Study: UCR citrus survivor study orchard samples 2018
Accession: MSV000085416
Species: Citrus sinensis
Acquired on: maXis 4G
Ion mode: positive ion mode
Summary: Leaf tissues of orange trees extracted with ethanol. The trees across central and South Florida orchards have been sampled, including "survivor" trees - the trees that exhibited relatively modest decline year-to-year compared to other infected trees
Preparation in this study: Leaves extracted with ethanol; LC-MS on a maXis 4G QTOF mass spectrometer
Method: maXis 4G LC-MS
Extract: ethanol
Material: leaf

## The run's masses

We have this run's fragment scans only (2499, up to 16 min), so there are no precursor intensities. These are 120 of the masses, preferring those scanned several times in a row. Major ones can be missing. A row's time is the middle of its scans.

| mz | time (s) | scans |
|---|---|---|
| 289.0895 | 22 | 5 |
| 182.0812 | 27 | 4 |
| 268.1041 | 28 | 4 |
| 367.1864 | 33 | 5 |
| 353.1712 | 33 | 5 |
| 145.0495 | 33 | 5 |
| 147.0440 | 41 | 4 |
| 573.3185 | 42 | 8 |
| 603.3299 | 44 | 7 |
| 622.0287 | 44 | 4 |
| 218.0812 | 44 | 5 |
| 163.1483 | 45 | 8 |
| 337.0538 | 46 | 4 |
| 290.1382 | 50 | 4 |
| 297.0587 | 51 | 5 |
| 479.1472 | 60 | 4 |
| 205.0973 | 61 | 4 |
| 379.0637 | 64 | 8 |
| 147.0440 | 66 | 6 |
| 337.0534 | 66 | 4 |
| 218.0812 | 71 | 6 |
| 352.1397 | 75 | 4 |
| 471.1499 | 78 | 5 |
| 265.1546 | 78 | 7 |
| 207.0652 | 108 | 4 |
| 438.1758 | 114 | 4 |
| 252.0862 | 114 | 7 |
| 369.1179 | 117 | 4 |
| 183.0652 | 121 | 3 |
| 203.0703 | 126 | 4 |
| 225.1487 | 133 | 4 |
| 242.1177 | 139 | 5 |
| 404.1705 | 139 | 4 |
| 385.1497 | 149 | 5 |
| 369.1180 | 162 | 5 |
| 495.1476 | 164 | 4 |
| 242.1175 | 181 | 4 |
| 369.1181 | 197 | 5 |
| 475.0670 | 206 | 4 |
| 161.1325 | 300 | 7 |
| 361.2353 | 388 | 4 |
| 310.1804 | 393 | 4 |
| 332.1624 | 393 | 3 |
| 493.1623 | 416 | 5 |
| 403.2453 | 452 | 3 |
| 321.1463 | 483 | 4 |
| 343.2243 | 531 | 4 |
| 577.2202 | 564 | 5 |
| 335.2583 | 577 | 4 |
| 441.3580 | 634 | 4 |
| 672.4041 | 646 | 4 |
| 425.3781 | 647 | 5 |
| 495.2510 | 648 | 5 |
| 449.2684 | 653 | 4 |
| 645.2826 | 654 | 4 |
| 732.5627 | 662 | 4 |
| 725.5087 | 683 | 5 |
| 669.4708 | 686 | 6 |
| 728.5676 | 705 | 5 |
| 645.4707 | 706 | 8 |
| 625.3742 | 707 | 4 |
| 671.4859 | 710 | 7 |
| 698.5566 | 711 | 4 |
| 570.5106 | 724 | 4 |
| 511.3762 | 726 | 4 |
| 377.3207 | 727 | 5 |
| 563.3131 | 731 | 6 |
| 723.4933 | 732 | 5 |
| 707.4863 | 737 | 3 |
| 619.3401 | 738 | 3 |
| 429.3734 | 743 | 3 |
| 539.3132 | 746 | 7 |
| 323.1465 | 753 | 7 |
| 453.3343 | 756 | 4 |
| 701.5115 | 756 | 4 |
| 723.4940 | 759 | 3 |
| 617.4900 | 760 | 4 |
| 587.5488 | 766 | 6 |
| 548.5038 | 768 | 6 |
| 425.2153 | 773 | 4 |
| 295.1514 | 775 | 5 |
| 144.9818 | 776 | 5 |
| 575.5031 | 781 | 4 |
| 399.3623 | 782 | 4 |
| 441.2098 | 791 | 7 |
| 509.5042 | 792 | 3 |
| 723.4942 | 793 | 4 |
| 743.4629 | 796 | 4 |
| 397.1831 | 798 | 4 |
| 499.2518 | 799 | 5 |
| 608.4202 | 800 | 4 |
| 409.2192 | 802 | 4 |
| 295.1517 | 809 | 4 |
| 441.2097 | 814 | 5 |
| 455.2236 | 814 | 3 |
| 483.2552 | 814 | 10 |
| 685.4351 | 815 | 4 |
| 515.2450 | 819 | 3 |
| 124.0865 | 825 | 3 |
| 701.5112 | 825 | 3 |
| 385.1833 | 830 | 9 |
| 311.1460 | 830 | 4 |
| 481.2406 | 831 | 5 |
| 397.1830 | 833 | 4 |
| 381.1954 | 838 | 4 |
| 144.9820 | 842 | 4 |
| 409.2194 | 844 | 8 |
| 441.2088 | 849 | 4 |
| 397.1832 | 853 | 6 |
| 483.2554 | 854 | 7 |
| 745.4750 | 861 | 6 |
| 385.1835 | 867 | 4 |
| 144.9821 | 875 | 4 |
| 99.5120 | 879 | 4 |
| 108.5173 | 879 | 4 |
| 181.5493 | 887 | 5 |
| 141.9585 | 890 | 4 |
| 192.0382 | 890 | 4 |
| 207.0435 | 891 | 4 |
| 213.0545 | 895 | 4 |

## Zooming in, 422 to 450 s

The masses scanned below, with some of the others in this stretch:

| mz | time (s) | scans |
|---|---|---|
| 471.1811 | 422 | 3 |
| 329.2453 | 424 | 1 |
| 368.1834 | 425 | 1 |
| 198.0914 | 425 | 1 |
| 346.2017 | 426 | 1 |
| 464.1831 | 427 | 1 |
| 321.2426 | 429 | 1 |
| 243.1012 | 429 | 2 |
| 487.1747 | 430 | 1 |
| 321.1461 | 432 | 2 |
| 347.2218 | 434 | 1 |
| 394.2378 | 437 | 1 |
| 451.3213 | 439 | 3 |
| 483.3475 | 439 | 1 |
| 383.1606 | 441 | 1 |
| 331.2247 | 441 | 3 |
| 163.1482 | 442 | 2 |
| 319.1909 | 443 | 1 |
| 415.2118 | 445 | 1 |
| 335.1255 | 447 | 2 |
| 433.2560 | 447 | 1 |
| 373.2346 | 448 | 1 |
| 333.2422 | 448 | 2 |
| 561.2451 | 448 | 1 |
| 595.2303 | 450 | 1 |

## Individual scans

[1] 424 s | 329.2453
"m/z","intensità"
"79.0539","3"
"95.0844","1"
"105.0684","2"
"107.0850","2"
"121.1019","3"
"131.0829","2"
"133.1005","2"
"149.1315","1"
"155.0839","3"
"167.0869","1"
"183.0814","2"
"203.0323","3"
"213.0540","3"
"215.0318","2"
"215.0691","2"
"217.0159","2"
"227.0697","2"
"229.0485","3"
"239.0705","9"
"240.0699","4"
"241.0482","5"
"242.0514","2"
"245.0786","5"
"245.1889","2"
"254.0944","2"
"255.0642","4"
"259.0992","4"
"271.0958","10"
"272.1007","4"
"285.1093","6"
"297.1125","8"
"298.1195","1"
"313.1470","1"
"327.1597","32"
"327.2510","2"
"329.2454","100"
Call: Small ions: 133.1005 C10H13+, 107.0850 C8H11+, 79.0539 C6H7+.

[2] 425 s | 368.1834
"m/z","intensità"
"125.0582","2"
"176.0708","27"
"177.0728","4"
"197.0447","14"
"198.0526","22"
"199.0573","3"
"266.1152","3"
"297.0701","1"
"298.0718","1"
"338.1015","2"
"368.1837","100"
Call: Likely formula C20H27NO4 ([M+Na]+, ion C20H27NNaO4+).
Peak formulas, by exact mass:
176.0708: C10H10NO2+
197.0447: C10H8NNaO2+•
198.0526: C10H9NNaO2+
266.1152: C15H17NNaO2+
368.1837: precursor

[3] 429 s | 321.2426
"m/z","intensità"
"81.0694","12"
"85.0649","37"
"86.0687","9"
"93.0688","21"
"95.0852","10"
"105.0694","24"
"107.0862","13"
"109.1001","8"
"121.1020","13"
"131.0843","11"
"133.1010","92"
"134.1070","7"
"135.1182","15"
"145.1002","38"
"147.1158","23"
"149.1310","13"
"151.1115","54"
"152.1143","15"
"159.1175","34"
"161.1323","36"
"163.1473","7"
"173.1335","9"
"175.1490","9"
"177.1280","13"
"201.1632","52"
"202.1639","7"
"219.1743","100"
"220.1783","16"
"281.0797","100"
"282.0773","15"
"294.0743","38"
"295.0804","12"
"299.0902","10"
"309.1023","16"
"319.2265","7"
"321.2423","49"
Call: Likely formula C20H32O3 ([M+H]+, ion C20H33O3+).
Peak formulas, by exact mass:
81.0694: C6H9+
85.0649: C5H9O+
93.0688: C7H9+
95.0852: C7H11+
105.0694: C8H9+
107.0862: C8H11+
109.1001: C8H13+
131.0843: C10H11+
133.1010: C10H13+
145.1002: C11H13+
147.1158: C11H15+
151.1115: C10H15O+
159.1175: C12H15+
161.1323: C12H17+
163.1473: C12H19+
177.1280: C12H17O+
201.1632: C15H21+
219.1743: C15H23O+
321.2423: precursor

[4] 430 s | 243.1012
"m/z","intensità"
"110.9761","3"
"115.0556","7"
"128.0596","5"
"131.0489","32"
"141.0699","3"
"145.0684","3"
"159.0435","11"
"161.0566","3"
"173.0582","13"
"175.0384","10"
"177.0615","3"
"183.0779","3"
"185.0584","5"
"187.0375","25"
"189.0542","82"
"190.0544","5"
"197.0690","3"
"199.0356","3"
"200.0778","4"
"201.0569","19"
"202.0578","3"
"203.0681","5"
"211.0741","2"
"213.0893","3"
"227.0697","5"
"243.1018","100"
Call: Ion formula C15H15O3+; adduct and structure open. A better scan would help confirm this.
Ranked candidates for C15H16O4 [M+H-H2O]+:
Micromarin F, COc1ccc2ccc(=O)oc2c1CC=C(C)CO: 0.06
Auraptenol, C=C(C)C(O)Cc1c(OC)ccc2ccc(=O)oc12: 0.04
none of these: 0.90
Peak formulas, by exact mass:
131.0489: C9H7O+
159.0435: C10H7O2+
175.0384: C10H7O3+
189.0542: C11H9O3+
227.0697: C14H11O3+
243.1018: precursor

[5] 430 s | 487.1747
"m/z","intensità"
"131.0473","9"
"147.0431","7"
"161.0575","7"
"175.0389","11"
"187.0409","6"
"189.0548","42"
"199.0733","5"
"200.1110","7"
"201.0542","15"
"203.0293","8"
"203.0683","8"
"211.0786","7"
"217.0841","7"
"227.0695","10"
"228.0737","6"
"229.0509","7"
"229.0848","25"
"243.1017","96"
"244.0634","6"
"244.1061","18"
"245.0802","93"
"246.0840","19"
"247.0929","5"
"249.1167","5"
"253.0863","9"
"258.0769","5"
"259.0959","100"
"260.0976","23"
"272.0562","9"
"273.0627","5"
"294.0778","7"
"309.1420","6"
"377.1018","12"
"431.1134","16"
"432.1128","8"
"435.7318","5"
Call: Likely formula C29H26O7 ([M+H]+, ion C29H27O7+).
Peak formulas, by exact mass:
147.0431: C9H7O2+
175.0389: C10H7O3+
189.0548: C11H9O3+
201.0542: C12H9O3+
227.0695: C14H11O3+
229.0848: C14H13O3+
243.1017: C15H15O3+
245.0802: C14H13O4+
253.0863: C16H13O3+
259.0959: C15H15O4+
377.1018: C22H17O6+
431.1134: C25H19O7+

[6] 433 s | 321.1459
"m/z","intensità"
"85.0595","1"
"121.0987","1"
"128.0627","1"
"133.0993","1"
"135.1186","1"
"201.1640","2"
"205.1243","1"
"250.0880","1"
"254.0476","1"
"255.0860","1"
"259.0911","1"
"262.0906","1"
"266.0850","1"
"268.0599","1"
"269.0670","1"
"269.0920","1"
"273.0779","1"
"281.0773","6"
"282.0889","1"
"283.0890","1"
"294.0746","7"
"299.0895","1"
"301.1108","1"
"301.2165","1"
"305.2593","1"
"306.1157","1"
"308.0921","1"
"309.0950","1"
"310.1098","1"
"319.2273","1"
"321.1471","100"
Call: Ion formula C19H22NaO3+; adduct and structure open. Another ion of the same compound would help confirm this.

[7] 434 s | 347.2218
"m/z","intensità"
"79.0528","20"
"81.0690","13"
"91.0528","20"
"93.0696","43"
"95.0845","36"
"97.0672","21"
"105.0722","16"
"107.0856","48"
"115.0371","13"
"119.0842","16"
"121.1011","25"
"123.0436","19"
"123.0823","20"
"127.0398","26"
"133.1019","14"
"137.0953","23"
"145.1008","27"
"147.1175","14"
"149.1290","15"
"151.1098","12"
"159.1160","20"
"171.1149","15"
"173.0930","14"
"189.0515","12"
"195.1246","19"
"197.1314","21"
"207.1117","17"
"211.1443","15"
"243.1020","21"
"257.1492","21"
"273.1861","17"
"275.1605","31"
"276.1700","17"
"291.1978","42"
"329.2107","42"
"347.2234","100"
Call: Precursor loses H2O to 329.2107. Candidate ion formulas, none certain: C21H31O4+ 0.94. Top candidate: [M+H]+ of C21H30O4. If C21H31O4+: fragments: 329.2107 C21H29O3+, 197.1314 C15H17+, 159.1160 C12H15+, 147.1175 C11H15+, 145.1008 C11H13+, 137.0953 C9H13O+, 133.1019 C10H13+, 123.0436 C7H7O2+, 121.1011 C9H13+, 107.0856 C8H11+, 95.0845 C7H11+, 93.0696 C7H9+, 81.0690 C6H9+. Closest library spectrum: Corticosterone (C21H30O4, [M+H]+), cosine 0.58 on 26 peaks; too weak to name it.

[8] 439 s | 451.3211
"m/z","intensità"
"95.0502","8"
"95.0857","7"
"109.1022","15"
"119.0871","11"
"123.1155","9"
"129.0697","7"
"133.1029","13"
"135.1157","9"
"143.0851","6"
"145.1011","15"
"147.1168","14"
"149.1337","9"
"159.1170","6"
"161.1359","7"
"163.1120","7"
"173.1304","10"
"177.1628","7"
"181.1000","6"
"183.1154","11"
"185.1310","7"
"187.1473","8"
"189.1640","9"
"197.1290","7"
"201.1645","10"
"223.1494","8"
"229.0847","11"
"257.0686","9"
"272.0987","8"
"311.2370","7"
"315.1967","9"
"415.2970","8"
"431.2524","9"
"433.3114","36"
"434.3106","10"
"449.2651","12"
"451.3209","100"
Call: Best ion formula, uncertain: C30H43O3+.

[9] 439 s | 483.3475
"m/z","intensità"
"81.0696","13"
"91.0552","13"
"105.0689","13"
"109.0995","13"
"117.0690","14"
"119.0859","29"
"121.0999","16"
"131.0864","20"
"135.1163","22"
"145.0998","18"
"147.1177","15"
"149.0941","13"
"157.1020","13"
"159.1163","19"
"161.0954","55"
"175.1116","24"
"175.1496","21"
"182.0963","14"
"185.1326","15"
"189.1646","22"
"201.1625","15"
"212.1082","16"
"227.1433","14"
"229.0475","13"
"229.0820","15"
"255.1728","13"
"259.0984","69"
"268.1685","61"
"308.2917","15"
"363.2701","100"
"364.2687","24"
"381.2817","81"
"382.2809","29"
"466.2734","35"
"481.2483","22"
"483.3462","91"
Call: Best ion formula, uncertain: C31H47O4+.

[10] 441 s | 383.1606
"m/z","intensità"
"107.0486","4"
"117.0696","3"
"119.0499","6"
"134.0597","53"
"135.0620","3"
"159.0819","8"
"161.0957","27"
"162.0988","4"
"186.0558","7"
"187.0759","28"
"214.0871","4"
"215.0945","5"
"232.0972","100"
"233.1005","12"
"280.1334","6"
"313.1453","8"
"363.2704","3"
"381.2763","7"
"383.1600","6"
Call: Likely formula C21H22N2O5 ([M+H]+, ion C21H23N2O5+). A better scan would help confirm this.
Peak formulas, by exact mass:
119.0499: C8H7O+
134.0597: C8H8NO+
161.0957: C11H13O+
187.0759: C12H11O2+
232.0972: C13H14NO3+
280.1334: C18H18NO2+
383.1600: precursor

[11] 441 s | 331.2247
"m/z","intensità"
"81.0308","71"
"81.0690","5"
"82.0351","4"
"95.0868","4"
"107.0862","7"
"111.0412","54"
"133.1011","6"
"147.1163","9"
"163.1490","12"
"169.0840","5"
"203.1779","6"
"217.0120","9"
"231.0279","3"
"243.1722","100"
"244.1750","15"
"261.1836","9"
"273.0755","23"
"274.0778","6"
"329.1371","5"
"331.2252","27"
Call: Best ion formula, uncertain: C19H32NaO3+. Likely class: Prenol lipids.
Ranked candidates for C19H32O3 [M+Na]+:
CC1=CC2C(CC1OC(=O)C(C)C)C(C)CCC2C(C)(C)O: 0.23
none of these: 0.77
Peak formulas, by exact mass:
81.0308: C3H6NaO+
81.0690: C6H9+
107.0862: C8H11+
111.0412: C4H8NaO2+
133.1011: C10H13+
147.1163: C11H15+
169.0840: C7H14NaO3+
243.1722: C15H24NaO+
261.1836: C17H25O2+
331.2252: precursor

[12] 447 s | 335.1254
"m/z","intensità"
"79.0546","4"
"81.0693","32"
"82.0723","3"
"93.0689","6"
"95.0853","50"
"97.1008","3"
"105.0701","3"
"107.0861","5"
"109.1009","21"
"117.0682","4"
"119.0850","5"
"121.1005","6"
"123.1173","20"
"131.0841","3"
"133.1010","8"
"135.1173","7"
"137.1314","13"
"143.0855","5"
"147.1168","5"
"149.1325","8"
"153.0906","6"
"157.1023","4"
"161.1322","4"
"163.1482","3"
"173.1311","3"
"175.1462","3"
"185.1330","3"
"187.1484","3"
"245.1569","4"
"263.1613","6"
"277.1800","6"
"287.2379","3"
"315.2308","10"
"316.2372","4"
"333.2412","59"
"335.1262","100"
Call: Likely formula C19H20O4 ([M+Na]+, ion C19H20NaO4+). Another ion of the same compound would help confirm this.
Peak formulas, by exact mass:
79.0546: C6H7+
81.0693: C6H9+
93.0689: C7H9+
95.0853: C7H11+
97.1008: C7H13+
105.0701: C8H9+
107.0861: C8H11+
109.1009: C8H13+
119.0850: C9H11+
121.1005: C9H13+
123.1173: C9H15+
133.1010: C10H13+
135.1173: C10H15+
143.0855: C11H11+
147.1168: C11H15+
149.1325: C11H17+
153.0906: C9H13O2+
161.1322: C12H17+
185.1330: C14H17+
335.1262: precursor

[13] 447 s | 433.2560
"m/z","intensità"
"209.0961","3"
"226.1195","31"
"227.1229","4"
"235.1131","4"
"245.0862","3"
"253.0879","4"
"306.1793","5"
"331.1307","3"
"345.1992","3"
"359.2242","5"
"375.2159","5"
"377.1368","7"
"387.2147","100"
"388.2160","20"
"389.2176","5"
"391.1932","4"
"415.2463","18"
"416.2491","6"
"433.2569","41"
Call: Likely formula C23H38O6 ([M+Na]+, ion C23H38NaO6+).
Ranked candidates for C23H38O6 [M+Na]+:
CCCCCC(O)C=CC1C(CCCCCCC(=O)O)=C(C(=O)OCC)CC1O: 0.10
none of these: 0.90
Peak formulas, by exact mass:
226.1195: C12H18O4+•
387.2147: C21H32NaO5+
415.2463: C23H36NaO5+
433.2569: precursor

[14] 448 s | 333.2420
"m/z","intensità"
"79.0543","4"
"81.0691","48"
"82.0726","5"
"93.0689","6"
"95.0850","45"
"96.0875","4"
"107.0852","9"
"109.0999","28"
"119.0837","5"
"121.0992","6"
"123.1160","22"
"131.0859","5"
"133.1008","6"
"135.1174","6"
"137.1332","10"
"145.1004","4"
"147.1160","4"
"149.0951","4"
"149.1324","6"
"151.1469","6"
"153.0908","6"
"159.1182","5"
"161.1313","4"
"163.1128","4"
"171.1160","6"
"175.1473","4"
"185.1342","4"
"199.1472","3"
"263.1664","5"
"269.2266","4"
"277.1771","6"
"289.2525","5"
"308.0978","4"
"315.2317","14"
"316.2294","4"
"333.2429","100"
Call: Likely formula C21H32O3 ([M+H]+, ion C21H33O3+).
Peak formulas, by exact mass:
79.0543: C6H7+
81.0691: C6H9+
93.0689: C7H9+
95.0850: C7H11+
107.0852: C8H11+
123.1160: C9H15+
131.0859: C10H11+
133.1008: C10H13+
135.1174: C10H15+
145.1004: C11H13+
147.1160: C11H15+
149.0951: C10H13O+
149.1324: C11H17+
153.0908: C9H13O2+
161.1313: C12H17+
171.1160: C13H15+
175.1473: C13H19+
199.1472: C15H19+
269.2266: C20H29+
289.2525: C20H33O+
315.2317: C21H31O2+
333.2429: precursor

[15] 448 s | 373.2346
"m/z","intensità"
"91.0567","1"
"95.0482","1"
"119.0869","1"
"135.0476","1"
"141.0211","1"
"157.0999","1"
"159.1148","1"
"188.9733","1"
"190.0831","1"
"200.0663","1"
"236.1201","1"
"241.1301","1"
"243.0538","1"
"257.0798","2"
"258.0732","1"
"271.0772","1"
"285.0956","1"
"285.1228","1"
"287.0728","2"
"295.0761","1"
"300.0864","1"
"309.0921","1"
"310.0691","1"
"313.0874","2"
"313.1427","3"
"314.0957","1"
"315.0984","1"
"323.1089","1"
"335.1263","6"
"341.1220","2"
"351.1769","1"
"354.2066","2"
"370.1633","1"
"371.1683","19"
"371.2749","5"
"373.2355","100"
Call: Best ion formula, uncertain: C21H34NaO4+.

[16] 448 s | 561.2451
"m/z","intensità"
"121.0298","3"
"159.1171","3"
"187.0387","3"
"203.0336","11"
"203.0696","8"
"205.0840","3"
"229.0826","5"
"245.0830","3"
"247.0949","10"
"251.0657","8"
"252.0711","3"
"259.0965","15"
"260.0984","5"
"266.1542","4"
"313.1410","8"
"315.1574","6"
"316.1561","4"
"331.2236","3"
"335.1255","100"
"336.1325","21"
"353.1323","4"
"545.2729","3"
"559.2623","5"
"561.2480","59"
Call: Best ion formula, uncertain: C31H38NaO8+. A better scan would help confirm this.
Peak formulas, by exact mass:
203.0336: C11H7O4+
203.0696: C12H11O3+
229.0826: C12H14NaO3+
259.0965: C15H15O4+
313.1410: C17H22NaO4+
315.1574: C19H23O4+
335.1255: C19H20NaO4+
336.1325: C19H21NaO4+•
561.2480: precursor

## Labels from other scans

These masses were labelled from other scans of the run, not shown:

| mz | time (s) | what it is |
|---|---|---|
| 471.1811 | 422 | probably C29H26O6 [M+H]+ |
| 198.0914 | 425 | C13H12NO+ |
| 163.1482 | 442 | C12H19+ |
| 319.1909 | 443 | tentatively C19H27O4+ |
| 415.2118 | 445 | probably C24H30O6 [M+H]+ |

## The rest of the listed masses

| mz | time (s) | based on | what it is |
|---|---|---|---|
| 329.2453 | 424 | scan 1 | not assigned |
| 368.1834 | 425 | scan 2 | probably C20H27NO4 [M+Na]+ |
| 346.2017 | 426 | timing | probably [M+H]+ of the molecule that gives 368.1834 (C20H27NO4) |
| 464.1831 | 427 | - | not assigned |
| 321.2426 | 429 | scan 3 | probably C20H32O3 [M+H]+ |
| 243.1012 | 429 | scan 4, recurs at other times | probably C15H15O3+ (perhaps background, or a peak's tail) |
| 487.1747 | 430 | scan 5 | probably C29H26O7 [M+H]+ |
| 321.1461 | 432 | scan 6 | probably C19H22NaO3+ |
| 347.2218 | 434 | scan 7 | not assigned |
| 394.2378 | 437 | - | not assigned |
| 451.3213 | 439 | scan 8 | tentatively C30H43O3+ |
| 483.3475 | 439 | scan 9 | tentatively C31H47O4+ |
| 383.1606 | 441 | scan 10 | probably C21H22N2O5 [M+H]+ |
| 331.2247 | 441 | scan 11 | tentatively C19H32NaO3+ |
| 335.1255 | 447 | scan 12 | probably C19H20O4 [M+Na]+ |
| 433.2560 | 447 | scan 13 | probably C23H38O6 [M+Na]+ |
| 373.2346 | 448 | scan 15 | tentatively C21H34NaO4+ |
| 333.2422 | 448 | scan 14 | probably C21H32O3 [M+H]+ |
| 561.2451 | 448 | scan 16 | tentatively C31H38NaO8+ |
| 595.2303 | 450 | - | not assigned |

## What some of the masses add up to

- At 425 s, 2 masses probably come from one molecule, C20H27NO4: 368.1834 [M+Na]+ and 346.2017 [M+H]+.